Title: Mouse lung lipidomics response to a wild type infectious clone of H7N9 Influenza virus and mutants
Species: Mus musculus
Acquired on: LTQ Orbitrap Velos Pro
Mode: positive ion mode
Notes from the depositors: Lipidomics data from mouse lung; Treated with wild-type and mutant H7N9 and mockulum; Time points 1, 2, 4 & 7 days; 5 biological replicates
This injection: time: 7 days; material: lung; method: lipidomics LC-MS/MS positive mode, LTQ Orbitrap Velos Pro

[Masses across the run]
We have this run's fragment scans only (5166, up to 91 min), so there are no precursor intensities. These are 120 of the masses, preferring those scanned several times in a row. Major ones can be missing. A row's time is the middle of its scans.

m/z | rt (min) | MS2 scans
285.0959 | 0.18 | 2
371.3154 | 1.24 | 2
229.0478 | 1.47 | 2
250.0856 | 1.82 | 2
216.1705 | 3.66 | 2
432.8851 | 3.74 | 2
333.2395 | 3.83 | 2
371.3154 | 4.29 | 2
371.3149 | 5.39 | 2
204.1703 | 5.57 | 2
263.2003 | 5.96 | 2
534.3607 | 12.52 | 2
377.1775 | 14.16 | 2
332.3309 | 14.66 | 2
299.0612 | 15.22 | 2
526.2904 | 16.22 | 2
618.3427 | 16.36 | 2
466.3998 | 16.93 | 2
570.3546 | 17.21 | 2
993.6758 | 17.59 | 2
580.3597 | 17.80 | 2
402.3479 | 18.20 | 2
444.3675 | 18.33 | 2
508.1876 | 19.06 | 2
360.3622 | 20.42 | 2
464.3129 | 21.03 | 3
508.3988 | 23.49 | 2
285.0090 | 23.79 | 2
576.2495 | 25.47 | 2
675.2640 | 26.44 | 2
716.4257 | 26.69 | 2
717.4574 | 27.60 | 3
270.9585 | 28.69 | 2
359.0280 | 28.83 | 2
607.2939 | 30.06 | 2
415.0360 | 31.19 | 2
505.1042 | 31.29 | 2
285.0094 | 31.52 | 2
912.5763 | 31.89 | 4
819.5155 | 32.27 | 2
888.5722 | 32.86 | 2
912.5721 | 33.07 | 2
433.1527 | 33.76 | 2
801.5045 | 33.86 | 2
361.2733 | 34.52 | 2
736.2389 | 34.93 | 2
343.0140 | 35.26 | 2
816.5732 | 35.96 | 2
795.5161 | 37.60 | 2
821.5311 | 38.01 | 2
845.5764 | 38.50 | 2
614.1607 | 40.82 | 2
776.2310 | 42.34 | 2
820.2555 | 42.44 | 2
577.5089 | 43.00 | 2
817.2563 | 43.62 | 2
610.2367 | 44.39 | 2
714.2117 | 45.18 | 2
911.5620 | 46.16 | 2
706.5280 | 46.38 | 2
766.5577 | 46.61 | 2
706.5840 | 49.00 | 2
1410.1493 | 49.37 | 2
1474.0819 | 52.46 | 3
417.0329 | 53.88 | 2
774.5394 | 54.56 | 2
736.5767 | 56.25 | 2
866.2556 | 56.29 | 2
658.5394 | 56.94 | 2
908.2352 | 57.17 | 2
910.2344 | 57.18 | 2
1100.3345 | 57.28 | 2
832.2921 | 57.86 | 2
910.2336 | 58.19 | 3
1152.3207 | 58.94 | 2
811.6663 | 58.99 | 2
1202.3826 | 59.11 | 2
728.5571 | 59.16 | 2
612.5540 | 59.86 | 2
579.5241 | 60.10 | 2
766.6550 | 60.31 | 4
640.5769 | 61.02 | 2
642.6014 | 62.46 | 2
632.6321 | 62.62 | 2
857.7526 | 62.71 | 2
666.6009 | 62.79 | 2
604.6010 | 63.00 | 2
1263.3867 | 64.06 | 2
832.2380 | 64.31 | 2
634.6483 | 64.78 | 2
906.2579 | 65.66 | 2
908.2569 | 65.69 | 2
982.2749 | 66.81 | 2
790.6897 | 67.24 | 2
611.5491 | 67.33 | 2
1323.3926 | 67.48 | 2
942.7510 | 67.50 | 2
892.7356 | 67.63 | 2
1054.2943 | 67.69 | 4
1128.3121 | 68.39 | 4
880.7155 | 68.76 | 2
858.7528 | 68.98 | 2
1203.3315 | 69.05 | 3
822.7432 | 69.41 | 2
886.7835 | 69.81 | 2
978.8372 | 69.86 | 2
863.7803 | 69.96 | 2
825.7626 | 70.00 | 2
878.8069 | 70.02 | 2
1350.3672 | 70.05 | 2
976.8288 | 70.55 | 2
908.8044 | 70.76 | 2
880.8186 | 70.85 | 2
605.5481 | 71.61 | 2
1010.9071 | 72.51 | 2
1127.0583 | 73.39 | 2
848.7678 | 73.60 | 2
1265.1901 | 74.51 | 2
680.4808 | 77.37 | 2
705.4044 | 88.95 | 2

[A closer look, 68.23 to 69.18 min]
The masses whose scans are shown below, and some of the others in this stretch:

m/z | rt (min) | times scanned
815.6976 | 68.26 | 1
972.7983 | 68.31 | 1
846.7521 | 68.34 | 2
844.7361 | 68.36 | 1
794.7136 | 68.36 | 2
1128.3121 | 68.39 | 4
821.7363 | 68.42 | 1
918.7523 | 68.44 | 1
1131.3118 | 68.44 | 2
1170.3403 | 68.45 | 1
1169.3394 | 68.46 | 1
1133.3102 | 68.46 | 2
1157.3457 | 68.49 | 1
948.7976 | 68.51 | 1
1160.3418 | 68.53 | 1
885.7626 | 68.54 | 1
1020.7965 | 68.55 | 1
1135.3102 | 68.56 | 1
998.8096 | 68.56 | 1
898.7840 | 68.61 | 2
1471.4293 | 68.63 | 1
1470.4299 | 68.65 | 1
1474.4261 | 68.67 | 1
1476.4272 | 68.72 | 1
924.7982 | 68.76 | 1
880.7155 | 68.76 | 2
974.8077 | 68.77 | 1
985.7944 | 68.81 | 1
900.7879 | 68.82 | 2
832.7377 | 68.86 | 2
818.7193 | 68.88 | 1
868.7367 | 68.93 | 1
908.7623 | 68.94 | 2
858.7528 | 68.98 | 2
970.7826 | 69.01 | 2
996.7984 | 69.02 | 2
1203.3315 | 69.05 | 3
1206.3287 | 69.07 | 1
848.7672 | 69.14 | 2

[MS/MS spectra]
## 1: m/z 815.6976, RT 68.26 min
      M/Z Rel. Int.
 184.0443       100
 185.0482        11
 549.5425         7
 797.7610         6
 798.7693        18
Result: Ion formula probably C47H96N2O6P+.

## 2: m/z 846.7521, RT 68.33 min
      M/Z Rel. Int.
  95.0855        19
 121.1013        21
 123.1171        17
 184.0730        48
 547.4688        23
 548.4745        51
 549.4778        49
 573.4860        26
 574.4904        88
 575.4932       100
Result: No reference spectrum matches. No formula scored well. By mass alone: 123.1171 C9H15+, 121.1013 C9H13+, 95.0855 C7H11+.

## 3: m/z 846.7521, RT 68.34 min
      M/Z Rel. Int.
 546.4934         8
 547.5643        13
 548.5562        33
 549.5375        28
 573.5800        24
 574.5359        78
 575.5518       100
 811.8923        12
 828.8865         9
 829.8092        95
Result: Ion formula probably C53H100NO6+.

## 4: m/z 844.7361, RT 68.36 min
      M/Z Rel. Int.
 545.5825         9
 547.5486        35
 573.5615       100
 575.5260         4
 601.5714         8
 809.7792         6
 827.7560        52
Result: Ion formula probably C53H98NO6+.
Assigned peaks:
- m/z 575.5260 C34H71O6+
- m/z 573.5615 C39H73O2+

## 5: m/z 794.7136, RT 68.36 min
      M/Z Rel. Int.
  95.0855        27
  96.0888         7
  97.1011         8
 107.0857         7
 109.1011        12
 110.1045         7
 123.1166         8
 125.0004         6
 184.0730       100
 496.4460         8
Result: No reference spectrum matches. No formula scored well. By mass alone: 123.1166 C9H15+, 109.1011 C8H13+, 107.0857 C8H11+, 97.1011 C7H13+, 95.0855 C7H11+.

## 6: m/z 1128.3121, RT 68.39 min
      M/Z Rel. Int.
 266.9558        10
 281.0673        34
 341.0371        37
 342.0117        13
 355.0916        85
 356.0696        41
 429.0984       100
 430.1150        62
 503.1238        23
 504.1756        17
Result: Likely siloxane background ion. A better scan would help confirm this.

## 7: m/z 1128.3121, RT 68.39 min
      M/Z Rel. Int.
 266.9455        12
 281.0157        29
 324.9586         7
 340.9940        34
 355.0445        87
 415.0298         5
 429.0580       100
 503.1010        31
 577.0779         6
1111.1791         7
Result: Likely siloxane background ion. A better scan would help confirm this.

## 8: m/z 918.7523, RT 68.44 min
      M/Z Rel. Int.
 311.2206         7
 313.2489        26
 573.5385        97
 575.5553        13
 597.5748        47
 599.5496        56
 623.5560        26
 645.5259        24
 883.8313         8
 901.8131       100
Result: Ion formula probably C59H100NO6+. Likely class: Glycerolipids.
Assigned peaks:
- m/z 645.5259 C44H69O3+
- m/z 623.5560 C46H71+
- m/z 575.5553 C42H71+
- m/z 573.5385 C42H69+
- m/z 311.2206 C18H31O4+

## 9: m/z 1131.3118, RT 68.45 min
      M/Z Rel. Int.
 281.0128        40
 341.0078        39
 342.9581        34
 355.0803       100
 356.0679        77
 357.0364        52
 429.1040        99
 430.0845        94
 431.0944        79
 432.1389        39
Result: Likely siloxane background ion. A better scan would help confirm this.

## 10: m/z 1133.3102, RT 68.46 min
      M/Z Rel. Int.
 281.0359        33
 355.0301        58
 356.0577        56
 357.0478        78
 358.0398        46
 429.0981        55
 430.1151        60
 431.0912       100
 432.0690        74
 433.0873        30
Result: Likely siloxane background ion. A better scan would help confirm this.

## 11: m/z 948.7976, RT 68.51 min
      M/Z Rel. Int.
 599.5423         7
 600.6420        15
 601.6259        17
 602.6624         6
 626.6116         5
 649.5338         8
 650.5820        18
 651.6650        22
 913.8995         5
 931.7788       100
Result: The ion is C61H106NO6+.
Assigned peaks:
- m/z 931.7788 C61H103O6+ loss of NH3
- m/z 651.6650 C43H87O3+
- m/z 602.6624 C42H84N+
- m/z 601.6259 C42H81O+
- m/z 600.6420 C42H82N+

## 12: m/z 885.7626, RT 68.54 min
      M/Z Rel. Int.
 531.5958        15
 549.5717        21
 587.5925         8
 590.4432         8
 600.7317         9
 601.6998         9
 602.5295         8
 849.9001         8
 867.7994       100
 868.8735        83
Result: Ion formula probably C55H101N2O6+. Another ion of the same compound would help confirm this.

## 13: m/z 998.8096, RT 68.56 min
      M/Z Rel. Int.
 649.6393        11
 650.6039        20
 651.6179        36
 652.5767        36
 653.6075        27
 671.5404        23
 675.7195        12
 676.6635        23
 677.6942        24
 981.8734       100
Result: Ion formula probably C65H106NO6+. The selected precursor is its M+2 isotope peak.

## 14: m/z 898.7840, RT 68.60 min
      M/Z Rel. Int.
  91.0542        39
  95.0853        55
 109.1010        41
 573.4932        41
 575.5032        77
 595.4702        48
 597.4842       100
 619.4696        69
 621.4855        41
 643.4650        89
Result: The ion is C57H104NO6+.

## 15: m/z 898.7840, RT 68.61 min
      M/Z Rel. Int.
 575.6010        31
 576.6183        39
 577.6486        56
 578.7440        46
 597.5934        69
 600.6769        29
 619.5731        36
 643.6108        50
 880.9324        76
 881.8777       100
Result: Ion formula probably C57H104NO6+.

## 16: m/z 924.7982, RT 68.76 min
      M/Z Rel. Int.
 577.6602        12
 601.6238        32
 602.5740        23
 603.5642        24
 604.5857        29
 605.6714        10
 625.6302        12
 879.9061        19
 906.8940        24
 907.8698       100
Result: Ion formula probably C59H106NO6+.

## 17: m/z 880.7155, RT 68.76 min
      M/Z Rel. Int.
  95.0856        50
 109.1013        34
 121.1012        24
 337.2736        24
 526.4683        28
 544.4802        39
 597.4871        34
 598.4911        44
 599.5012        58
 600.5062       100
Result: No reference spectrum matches. No formula scored well. By mass alone: 121.1012 C9H13+, 109.1013 C8H13+, 95.0856 C7H11+.

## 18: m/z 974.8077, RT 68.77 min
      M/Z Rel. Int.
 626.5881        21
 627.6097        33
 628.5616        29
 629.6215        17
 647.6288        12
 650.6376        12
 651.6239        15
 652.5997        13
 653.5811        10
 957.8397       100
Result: Ion formula probably C63H106NO6+. The selected precursor is its M+2 isotope peak.

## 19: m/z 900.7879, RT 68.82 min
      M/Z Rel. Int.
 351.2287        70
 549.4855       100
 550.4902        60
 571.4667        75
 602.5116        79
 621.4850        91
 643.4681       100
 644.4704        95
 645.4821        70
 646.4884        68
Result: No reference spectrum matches. No formula scored well.

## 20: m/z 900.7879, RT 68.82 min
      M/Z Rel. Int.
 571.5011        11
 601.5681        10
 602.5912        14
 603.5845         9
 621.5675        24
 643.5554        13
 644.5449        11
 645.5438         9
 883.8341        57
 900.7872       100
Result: Ion formula probably C57H104NO6+. The selected precursor is its M+2 isotope peak.

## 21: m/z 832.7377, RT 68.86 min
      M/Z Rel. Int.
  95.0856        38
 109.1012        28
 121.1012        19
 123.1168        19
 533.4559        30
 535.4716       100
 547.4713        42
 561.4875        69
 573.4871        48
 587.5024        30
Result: Level 3: TG 49:3 | C52H94O6 | [M+NH4]+.
Assigned peaks:
- m/z 587.5024 C38H67O4+
- m/z 573.4871 C37H65O4+
- m/z 561.4875 C36H65O4+
- m/z 547.4713 C35H63O4+
- m/z 535.4716 C34H63O4+
- m/z 533.4559 C34H61O4+
- m/z 123.1168 C9H15+
- m/z 121.1012 C9H13+
- m/z 109.1012 C8H13+
- m/z 95.0856 C7H11+

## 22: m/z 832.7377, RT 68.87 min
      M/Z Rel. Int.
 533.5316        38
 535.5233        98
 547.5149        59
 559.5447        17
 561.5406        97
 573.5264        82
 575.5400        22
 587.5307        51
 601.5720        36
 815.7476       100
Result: Ion formula probably C52H98NO6+.

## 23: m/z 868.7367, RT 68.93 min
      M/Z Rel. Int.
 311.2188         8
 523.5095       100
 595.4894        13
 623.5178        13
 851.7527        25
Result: Ion formula probably C55H98NO6+.
Assigned peaks:
- m/z 523.5095 C34H67O3+

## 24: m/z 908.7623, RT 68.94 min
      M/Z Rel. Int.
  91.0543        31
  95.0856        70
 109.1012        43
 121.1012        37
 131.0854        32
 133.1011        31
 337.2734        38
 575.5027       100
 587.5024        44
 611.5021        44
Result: C58H102NO6+; most likely C58H98O6 as [M+NH4]+. No structure assigned. Likely class: Glycerolipids.
Assigned peaks:
- m/z 611.5021 C40H67O4+
- m/z 587.5024 C38H67O4+
- m/z 575.5027 C37H67O4+
- m/z 337.2734 C21H37O3+
- m/z 133.1011 C10H13+
- m/z 131.0854 C10H11+
- m/z 121.1012 C9H13+
- m/z 109.1012 C8H13+
- m/z 95.0856 C7H11+
- m/z 91.0543 C7H7+

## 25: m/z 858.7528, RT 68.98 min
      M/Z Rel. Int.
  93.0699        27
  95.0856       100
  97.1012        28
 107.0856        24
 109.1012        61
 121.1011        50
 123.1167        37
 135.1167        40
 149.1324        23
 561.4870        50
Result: Level 3: TG 51:4 | C54H96O6 | [M+NH4]+.
Assigned peaks:
- m/z 561.4870 C36H65O4+
- m/z 149.1324 C11H17+
- m/z 135.1167 C10H15+
- m/z 123.1167 C9H15+
- m/z 121.1011 C9H13+
- m/z 109.1012 C8H13+
- m/z 107.0856 C8H11+
- m/z 97.1012 C7H13+
- m/z 95.0856 C7H11+
- m/z 93.0699 C7H9+

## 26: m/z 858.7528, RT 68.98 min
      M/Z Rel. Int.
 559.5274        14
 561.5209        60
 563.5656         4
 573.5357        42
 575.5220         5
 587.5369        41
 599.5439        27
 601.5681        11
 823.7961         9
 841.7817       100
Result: Ion formula probably C54H100NO6+.

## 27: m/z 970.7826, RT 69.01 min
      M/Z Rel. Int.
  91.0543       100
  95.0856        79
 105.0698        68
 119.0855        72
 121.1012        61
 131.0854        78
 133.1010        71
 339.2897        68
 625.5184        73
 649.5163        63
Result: triacylglycerol; TG 60:11; C63H100O6; [M+NH4]+. Only the total of carbons and double bonds is known.
Assigned peaks:
- m/z 649.5163 C43H69O4+
- m/z 625.5184 C41H69O4+
- m/z 339.2897 C21H39O3+
- m/z 133.1010 C10H13+
- m/z 131.0854 C10H11+
- m/z 121.1012 C9H13+
- m/z 119.0855 C9H11+
- m/z 105.0698 C8H9+
- m/z 95.0856 C7H11+
- m/z 91.0543 C7H7+

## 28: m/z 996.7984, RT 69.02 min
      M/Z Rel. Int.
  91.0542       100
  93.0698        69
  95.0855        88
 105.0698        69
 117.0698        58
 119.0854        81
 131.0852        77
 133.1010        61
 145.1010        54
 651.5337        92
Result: Level 3: TG 62:12 | C65H102O6 | [M+NH4]+. Sum composition; the individual chains are not resolved.
Assigned peaks:
- m/z 651.5337 C43H71O4+
- m/z 145.1010 C11H13+
- m/z 133.1010 C10H13+
- m/z 131.0852 C10H11+
- m/z 119.0854 C9H11+
- m/z 117.0698 C9H9+
- m/z 105.0698 C8H9+
- m/z 95.0855 C7H11+
- m/z 93.0698 C7H9+
- m/z 91.0542 C7H7+

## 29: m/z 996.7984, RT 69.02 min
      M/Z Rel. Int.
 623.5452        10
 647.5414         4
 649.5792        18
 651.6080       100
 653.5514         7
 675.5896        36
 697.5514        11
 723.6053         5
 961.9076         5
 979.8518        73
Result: Ion formula probably C65H106NO6+.
Assigned peaks:
- m/z 723.6053 C51H79O2+
- m/z 675.5896 C43H79O5+
- m/z 653.5514 C43H73O4+
- m/z 651.6080 C45H79O2+
- m/z 647.5414 C44H71O3+

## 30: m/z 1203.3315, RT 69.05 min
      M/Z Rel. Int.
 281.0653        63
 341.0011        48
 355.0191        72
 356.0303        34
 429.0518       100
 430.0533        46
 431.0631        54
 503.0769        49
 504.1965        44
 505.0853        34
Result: Likely siloxane background ion. A better scan would help confirm this.

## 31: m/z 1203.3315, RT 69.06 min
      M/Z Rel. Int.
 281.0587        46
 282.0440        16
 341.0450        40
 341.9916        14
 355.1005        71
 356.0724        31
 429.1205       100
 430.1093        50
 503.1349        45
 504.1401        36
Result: Likely siloxane background ion. A better scan would help confirm this.

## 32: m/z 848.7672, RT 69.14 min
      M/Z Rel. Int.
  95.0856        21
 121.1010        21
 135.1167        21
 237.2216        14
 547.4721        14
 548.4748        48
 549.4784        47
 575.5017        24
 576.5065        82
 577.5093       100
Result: The ion is C53H102NO6+.

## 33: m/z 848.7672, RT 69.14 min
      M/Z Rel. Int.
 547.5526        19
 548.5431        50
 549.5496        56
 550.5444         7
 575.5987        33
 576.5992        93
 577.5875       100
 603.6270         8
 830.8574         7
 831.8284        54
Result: Ion formula probably C53H102NO6+. A better scan would help confirm this.

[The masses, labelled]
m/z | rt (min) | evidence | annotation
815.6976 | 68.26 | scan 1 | tentatively C47H96N2O6P+
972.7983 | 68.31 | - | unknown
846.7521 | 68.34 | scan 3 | tentatively C53H100NO6+
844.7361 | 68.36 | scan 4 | tentatively C53H98NO6+
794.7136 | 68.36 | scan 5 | unknown
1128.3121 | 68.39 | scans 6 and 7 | probably a siloxane background ion
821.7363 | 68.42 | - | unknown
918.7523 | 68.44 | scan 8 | tentatively C59H100NO6+
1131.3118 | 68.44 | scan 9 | probably a siloxane background ion
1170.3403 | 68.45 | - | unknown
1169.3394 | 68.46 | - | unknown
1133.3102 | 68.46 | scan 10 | probably a siloxane background ion
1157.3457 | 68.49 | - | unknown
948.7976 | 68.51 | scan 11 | C61H106NO6+
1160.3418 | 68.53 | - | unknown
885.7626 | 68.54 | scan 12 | tentatively C55H101N2O6+
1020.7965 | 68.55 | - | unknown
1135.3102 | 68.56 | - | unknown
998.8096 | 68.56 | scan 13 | perhaps an isotope peak of C65H106NO6+
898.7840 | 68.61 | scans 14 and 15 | probably C57H104NO6+
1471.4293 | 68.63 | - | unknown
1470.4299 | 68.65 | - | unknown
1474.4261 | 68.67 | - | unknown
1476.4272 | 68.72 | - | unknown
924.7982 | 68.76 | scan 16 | tentatively C59H106NO6+
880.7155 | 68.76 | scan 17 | unknown
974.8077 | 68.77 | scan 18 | perhaps an isotope peak of C63H106NO6+
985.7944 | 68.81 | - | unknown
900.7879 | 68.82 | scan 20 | perhaps an isotope peak of C57H104NO6+
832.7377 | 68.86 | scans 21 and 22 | TG 49:3, C52H94O6 [M+NH4]+
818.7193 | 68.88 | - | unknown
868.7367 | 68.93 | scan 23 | tentatively C55H98NO6+
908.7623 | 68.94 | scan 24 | probably C58H98O6 [M+NH4]+
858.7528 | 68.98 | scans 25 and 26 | TG 51:4, C54H96O6 [M+NH4]+
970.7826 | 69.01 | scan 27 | TG 60:11, C63H100O6 [M+NH4]+
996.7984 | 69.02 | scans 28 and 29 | TG 62:12, C65H102O6 [M+NH4]+
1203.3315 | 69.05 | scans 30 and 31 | probably a siloxane background ion
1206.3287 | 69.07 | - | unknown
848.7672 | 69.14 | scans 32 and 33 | probably C53H102NO6+